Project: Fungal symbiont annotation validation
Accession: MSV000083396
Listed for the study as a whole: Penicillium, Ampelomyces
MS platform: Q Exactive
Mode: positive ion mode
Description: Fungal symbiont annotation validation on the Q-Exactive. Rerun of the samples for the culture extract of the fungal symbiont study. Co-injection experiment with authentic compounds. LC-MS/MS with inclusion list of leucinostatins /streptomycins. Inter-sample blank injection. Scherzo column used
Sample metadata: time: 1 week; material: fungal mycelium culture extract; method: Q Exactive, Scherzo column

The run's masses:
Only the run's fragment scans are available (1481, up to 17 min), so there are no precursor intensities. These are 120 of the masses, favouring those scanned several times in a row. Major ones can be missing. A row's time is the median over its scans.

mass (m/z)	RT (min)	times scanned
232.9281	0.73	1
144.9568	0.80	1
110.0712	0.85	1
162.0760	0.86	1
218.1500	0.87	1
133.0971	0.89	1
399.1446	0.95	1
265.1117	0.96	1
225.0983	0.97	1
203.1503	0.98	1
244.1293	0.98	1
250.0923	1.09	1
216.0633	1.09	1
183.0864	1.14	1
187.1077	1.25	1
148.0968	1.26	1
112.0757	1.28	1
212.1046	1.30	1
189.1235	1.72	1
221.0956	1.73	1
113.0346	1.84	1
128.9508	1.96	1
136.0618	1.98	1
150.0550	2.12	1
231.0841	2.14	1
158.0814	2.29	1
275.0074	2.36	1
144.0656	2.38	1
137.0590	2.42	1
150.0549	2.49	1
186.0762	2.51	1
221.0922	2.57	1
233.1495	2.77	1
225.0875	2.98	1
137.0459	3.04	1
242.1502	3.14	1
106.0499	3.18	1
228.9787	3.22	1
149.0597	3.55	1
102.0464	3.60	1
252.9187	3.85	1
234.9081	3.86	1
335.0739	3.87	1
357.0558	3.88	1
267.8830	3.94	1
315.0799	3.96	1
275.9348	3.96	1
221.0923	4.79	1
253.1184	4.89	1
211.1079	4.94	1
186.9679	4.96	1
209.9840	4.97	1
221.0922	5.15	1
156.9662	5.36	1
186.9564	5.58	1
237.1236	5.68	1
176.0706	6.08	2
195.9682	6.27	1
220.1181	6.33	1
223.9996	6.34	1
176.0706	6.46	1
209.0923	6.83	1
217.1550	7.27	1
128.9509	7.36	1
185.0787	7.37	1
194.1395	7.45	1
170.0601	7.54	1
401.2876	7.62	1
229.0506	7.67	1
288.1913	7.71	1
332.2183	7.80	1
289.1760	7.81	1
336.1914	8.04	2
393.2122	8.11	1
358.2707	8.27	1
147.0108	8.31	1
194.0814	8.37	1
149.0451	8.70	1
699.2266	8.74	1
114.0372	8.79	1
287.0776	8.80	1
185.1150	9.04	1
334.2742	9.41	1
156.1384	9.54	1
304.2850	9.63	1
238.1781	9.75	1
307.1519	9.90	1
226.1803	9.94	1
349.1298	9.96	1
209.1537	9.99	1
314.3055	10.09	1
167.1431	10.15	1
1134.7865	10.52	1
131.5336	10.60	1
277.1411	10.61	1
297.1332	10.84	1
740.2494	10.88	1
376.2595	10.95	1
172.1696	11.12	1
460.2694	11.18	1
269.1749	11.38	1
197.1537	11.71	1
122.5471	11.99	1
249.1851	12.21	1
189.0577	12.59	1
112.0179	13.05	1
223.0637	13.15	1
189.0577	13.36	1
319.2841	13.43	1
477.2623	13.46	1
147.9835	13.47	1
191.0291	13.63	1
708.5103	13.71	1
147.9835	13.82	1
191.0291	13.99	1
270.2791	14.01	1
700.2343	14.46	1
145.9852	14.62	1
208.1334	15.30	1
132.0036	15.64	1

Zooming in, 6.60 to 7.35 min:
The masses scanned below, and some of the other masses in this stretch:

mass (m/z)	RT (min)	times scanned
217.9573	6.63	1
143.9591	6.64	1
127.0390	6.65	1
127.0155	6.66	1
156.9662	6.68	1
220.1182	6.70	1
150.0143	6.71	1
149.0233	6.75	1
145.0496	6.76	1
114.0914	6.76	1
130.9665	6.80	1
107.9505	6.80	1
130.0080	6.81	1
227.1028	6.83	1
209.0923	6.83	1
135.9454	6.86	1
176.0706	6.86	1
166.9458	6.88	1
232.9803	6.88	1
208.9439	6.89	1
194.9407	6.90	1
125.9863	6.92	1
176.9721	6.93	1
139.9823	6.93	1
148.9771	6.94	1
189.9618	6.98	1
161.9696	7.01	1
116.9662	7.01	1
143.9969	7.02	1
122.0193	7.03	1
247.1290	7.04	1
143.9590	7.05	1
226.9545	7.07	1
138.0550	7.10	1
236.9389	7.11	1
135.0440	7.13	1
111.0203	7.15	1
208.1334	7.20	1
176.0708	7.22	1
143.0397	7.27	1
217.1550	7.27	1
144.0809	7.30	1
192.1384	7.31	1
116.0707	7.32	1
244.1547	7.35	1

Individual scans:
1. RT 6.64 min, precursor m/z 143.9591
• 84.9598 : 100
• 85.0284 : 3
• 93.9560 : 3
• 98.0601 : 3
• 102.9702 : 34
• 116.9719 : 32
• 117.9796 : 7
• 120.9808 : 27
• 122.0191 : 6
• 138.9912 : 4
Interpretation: Likely inorganic or metal-containing ion. Confidence 0.80.

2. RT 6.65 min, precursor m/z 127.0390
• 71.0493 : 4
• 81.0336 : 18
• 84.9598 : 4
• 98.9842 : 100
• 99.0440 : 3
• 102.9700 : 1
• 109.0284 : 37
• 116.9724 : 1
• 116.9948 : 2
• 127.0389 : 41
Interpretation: Ion formula C6H7O3+; adduct and structure open. Much of the strong signal is not assigned to this ion.

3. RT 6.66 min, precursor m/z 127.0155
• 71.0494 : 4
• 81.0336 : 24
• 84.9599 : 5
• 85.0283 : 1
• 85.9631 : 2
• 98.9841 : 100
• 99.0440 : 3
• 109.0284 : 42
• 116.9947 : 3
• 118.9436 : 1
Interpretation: Likely Ethyl dihydrogen phosphate, CCOP(=O)(O)O (C2H7O4P, [M+H]+). Confidence 0.79. Class: Organic phosphoric acids and derivatives.
Annotated peaks:
98.9841 = H4O4P+ (loss of C2H4)
Chance of each structure for C2H7O4P [M+H]+:
Ethyl dihydrogen phosphate, CCOP(=O)(O)O: 0.79
not listed: 0.21

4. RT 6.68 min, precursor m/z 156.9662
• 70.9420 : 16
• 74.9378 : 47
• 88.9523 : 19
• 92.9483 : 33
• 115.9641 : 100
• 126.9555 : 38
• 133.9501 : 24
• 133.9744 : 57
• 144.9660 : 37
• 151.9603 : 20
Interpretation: Likely inorganic or metal-containing ion. Confidence 0.80.

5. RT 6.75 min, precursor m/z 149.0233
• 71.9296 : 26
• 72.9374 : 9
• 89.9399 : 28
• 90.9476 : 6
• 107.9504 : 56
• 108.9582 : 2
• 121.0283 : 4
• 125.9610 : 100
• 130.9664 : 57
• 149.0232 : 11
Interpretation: Likely inorganic or metal-containing ion. Confidence 0.80.

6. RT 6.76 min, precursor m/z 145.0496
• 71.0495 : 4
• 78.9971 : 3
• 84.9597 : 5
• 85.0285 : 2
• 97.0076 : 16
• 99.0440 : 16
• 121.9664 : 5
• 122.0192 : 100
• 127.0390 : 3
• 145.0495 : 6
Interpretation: Ion formula C6H9O4+; adduct and structure open. Much of the strong signal is not assigned to this ion.

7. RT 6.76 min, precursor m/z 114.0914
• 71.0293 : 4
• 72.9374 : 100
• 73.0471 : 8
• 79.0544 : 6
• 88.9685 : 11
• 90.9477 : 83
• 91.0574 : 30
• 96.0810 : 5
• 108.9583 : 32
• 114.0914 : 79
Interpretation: Tentative composition C6H12NO+. Much of the strong signal is not assigned to this ion.

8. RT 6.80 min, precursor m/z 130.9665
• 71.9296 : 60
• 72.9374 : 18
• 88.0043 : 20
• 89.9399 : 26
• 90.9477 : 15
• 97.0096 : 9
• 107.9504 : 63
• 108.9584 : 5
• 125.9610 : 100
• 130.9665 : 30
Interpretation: Likely inorganic or metal-containing ion. Confidence 0.80.

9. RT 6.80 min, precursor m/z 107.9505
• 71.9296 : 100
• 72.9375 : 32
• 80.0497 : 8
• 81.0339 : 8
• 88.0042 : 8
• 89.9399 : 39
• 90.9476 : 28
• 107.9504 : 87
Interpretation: Likely inorganic or metal-containing ion. Confidence 0.80.

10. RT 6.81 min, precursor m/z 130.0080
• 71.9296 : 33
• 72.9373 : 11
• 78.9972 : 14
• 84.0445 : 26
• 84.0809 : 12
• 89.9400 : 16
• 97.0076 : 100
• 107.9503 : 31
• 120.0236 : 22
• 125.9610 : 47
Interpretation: Unknown.

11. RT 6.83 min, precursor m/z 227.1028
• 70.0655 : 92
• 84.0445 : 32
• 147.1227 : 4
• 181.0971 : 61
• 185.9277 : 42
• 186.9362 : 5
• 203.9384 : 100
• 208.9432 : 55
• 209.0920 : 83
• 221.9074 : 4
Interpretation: Likely formula C10H14N2O4 ([M+H]+, ion C10H15N2O4+). Confidence 0.88.
Annotated peaks:
70.0655 = C4H8N+
84.0445 = C4H6NO+
181.0971 = C9H13N2O2+ (loss of CH2O2)
209.0920 = C10H13N2O3+ (loss of H2O)
Chance of each structure for C10H14N2O4 [M+H]+:
Cyclo(Pro-Glu), O=C(O)CCC1NC(=O)C2CCCN2C1=O: 0.10
PyroGlu-Pro, O=C1CCC(C(=O)N2CCCC2C(=O)O)N1: 0.04
not listed: 0.86

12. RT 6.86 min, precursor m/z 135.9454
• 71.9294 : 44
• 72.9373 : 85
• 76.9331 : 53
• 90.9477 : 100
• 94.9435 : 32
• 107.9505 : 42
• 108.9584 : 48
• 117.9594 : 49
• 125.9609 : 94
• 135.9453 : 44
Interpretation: Likely inorganic or metal-containing ion. Confidence 0.80.

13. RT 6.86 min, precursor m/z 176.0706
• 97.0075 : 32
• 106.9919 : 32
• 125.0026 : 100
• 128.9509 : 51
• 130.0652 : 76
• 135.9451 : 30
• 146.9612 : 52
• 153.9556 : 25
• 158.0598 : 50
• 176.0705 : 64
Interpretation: Ion formula C10H10NO2+; adduct and structure open. Much of the strong signal is not assigned to this ion.

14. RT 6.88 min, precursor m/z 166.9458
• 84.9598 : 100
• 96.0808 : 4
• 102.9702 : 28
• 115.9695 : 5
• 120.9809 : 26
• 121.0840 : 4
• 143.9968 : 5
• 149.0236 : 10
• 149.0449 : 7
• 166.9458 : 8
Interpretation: Likely inorganic or metal-containing ion. Confidence 0.80.

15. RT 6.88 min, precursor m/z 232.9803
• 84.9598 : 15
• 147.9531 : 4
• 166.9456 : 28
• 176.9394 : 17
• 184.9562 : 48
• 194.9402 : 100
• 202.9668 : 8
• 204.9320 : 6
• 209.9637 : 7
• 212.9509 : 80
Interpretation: Likely inorganic or metal-containing ion. Confidence 0.80.

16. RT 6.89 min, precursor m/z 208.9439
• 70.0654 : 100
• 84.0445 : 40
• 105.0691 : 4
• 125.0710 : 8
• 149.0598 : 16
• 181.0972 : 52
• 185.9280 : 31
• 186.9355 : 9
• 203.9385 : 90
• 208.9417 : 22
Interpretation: Likely iron adduct ion: FeC3H7NO4S+. Confidence 0.54.

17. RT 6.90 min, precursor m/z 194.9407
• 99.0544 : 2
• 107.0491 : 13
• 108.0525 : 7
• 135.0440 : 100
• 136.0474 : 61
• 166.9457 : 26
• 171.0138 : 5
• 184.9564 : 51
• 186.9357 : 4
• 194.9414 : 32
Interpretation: Mass differences fit CO to 166.9457.

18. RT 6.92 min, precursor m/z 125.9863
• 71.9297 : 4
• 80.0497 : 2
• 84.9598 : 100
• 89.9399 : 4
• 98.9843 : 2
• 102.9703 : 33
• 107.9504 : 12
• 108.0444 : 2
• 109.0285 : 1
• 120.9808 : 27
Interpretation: Likely calcium adduct ion: CaC3H4NO2+. Confidence 0.65.

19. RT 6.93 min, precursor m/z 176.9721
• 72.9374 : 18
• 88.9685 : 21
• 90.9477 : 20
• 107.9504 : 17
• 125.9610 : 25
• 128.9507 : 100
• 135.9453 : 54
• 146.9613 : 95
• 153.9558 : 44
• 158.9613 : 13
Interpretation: Likely inorganic or metal-containing ion. Confidence 0.80.

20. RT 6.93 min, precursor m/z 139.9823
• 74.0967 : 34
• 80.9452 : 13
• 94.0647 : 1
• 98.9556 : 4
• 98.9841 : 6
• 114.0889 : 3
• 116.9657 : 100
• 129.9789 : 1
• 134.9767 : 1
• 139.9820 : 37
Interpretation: Likely inorganic or metal-containing ion. Confidence 0.80.

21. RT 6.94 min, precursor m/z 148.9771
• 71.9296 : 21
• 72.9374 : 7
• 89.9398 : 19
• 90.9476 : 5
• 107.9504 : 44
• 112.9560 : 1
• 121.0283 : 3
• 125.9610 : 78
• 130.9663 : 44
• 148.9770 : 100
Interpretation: Likely inorganic or metal-containing ion. Confidence 0.80.

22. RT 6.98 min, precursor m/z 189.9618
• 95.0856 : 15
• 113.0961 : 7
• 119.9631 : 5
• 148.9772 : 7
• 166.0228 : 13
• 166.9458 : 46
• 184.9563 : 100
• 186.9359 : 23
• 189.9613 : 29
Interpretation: Likely inorganic or metal-containing ion. Confidence 0.80.

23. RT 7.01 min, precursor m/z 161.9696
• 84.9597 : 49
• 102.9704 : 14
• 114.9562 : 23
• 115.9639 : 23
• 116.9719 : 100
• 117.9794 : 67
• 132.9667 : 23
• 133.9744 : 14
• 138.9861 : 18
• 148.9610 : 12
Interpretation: Likely inorganic or metal-containing ion. Confidence 0.80.

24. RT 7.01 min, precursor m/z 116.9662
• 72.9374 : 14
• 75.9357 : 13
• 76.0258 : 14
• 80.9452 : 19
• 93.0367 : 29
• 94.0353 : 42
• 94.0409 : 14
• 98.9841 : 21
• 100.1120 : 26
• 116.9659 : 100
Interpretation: Mass differences fit 2 H2O to 80.9452.

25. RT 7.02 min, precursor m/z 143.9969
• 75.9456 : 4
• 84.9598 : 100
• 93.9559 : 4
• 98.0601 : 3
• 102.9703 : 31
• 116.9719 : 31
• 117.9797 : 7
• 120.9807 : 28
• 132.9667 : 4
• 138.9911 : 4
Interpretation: Likely inorganic or metal-containing ion. Confidence 0.80.

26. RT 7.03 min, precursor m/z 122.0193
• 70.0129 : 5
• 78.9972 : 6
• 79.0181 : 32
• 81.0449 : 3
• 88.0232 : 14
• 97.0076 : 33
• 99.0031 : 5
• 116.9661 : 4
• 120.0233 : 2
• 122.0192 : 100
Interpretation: No confident match or formula.

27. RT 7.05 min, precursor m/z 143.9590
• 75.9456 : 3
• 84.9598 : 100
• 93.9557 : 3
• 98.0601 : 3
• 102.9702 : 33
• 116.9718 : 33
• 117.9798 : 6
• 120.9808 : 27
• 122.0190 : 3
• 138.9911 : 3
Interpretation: Likely inorganic or metal-containing ion. Confidence 0.80.

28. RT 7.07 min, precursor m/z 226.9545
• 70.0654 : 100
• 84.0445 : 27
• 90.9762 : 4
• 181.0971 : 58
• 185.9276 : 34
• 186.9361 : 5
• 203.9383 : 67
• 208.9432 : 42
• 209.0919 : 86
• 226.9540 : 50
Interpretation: Likely salt cluster ion. This scan alone may not settle the call. Confidence 0.78.

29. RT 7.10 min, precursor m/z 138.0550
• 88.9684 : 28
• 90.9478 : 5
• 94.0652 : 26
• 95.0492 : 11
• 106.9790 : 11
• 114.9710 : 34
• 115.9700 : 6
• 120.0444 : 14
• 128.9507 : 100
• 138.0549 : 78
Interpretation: Ion formula C7H8NO2+; adduct and structure open. Much of the strong signal is not assigned to this ion.

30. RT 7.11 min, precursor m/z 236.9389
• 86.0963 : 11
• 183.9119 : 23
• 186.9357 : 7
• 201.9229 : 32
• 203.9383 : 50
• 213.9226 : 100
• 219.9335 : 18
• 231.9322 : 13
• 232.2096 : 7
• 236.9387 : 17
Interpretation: Likely inorganic or metal-containing ion. Confidence 0.80.

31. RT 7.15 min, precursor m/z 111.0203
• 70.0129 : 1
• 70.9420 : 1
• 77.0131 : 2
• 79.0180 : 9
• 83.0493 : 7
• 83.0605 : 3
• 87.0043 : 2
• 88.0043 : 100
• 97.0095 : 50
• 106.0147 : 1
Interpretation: No annotation.

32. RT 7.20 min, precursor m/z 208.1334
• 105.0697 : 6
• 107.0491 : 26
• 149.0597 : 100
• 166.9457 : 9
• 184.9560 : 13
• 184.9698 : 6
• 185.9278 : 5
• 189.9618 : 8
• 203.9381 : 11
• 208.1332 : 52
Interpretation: Ion formula C12H18NO2+; adduct and structure open. Confidence 0.99.
Annotated peaks:
105.0697 = C8H9+
107.0491 = C7H7O+
149.0597 = C9H9O2+ (loss of C3H9N)
208.1332 = C12H18NO2+ (precursor)
Chance of each structure:
C[N+](C)(C)Cc1ccc(CC(=O)O)cc1 as [M]+ (in silico): 0.10
Phenylalanine betaine, C[N+](C)(C)C(Cc1ccccc1)C(=O)[O-] as [M]+: 0.05
not listed: 0.85

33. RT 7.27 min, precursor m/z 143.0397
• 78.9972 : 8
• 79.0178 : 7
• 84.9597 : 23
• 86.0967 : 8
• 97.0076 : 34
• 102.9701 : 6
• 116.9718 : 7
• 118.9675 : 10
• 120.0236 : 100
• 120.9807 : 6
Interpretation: Not annotated.

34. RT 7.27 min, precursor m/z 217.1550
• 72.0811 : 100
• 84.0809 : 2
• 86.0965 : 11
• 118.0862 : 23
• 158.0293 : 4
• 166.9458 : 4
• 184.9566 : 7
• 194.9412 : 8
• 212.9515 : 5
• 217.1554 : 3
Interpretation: Likely formula C10H20N2O3 ([M+H]+, ion C10H21N2O3+). Confidence 0.93.
Annotated peaks:
72.0811 = C4H10N+
86.0965 = C5H12N+
118.0862 = C5H12NO2+ (loss of C5H9NO)
217.1554 = C10H21N2O3+ (precursor)

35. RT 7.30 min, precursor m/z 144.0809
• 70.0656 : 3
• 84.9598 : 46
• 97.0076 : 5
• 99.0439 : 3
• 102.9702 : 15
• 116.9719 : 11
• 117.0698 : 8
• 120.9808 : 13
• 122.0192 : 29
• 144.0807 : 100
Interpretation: Tentative composition C10H10N+. This spectrum alone may not be enough to confirm it. Much of the strong signal is not assigned to this ion.

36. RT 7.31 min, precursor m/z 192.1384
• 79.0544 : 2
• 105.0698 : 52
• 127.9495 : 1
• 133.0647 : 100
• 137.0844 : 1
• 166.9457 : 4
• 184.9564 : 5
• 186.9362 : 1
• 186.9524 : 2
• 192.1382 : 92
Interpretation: Ion formula C12H18NO+; adduct and structure open. Confidence 1.00.
Annotated peaks:
105.0698 = C8H9+ (loss of C4H9NO)
133.0647 = C9H9O+ (loss of C3H9N)
192.1382 = C12H18NO+ (precursor)
Chance of each structure for C12H18NO [M]+:
(4-acetylphenyl)methyl-trimethylazanium, CC(=O)c1ccc(C[N+](C)(C)C)cc1: 0.41
not listed: 0.59

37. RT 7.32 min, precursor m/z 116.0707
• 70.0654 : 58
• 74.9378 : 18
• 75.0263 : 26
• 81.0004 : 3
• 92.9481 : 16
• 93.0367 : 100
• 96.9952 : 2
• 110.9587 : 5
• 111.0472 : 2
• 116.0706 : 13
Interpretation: Likely formula C5H9NO2 ([M+H]+, ion C5H10NO2+). Much of the strong signal is not assigned to this ion.

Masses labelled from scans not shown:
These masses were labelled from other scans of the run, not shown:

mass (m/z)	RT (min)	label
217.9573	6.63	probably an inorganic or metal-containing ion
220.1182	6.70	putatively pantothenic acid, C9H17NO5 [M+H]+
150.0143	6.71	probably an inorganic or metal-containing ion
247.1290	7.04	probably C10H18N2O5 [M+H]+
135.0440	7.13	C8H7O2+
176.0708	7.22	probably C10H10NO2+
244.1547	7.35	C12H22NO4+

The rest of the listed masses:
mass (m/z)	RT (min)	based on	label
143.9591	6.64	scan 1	probably an inorganic or metal-containing ion
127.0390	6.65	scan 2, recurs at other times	probably C6H7O3+ (the spectrum may be mixed) (perhaps background, or a peak's tail)
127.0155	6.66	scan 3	likely Ethyl dihydrogen phosphate, C2H7O4P [M+H]+
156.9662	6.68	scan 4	probably an inorganic or metal-containing ion
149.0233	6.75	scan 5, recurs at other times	probably an inorganic or metal-containing ion (perhaps background, or a peak's tail)
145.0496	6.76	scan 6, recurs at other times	probably C6H9O4+ (the spectrum may be mixed) (perhaps background, or a peak's tail)
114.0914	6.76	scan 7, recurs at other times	tentatively C6H12NO+ (the spectrum may be mixed) (perhaps background, or a peak's tail)
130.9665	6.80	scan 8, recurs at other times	probably an inorganic or metal-containing ion (perhaps background, or a peak's tail)
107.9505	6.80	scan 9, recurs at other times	probably an inorganic or metal-containing ion (perhaps background, or a peak's tail)
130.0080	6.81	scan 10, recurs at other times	unknown (perhaps background, or a peak's tail)
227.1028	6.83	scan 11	probably C10H14N2O4 [M+H]+
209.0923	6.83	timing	probably [M+H-H2O]+ of the molecule that gives 227.1028 (C10H14N2O4)
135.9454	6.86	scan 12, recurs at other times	probably an inorganic or metal-containing ion (perhaps background, or a peak's tail)
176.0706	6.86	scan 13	probably C10H10NO2+ (the spectrum may be mixed)
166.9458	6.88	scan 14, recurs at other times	probably an inorganic or metal-containing ion (perhaps background, or a peak's tail)
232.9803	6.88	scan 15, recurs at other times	probably an inorganic or metal-containing ion (perhaps background, or a peak's tail)
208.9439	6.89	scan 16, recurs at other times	probably an iron adduct ion (perhaps background, or a peak's tail)
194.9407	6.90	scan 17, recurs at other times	unknown (perhaps background, or a peak's tail)
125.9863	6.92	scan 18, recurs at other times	probably a calcium adduct ion (perhaps background, or a peak's tail)
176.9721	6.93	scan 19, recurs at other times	probably an inorganic or metal-containing ion (perhaps background, or a peak's tail)
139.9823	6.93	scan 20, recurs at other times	probably an inorganic or metal-containing ion (perhaps background, or a peak's tail)
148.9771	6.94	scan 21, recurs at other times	probably an inorganic or metal-containing ion (perhaps background, or a peak's tail)
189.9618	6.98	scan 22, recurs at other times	probably an inorganic or metal-containing ion (perhaps background, or a peak's tail)
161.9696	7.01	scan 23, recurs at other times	probably an inorganic or metal-containing ion (perhaps background, or a peak's tail)
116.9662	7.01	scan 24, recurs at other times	unknown (perhaps background, or a peak's tail)
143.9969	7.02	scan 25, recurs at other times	probably an inorganic or metal-containing ion (perhaps background, or a peak's tail)
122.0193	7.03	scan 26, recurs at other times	unknown (perhaps background, or a peak's tail)
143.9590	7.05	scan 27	probably an inorganic or metal-containing ion
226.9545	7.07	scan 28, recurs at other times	probably a salt cluster ion (perhaps background, or a peak's tail)
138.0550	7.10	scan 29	probably C7H8NO2+ (the spectrum may be mixed)
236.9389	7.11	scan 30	probably an inorganic or metal-containing ion
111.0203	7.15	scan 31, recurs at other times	unknown (perhaps background, or a peak's tail)
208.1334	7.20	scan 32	C12H18NO2+
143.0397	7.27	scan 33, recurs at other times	unknown (perhaps background, or a peak's tail)
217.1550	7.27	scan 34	probably C10H20N2O3 [M+H]+
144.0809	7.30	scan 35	tentatively C10H10N+ (the spectrum may be mixed)
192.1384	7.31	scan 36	C12H18NO+
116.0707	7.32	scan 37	probably C5H9NO2 [M+H]+ (the spectrum may be mixed)

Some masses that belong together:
- At 6.83 min, 2 masses probably come from one molecule, C10H14N2O4: 227.1028 [M+H]+ and 209.0923 [M+H-H2O]+.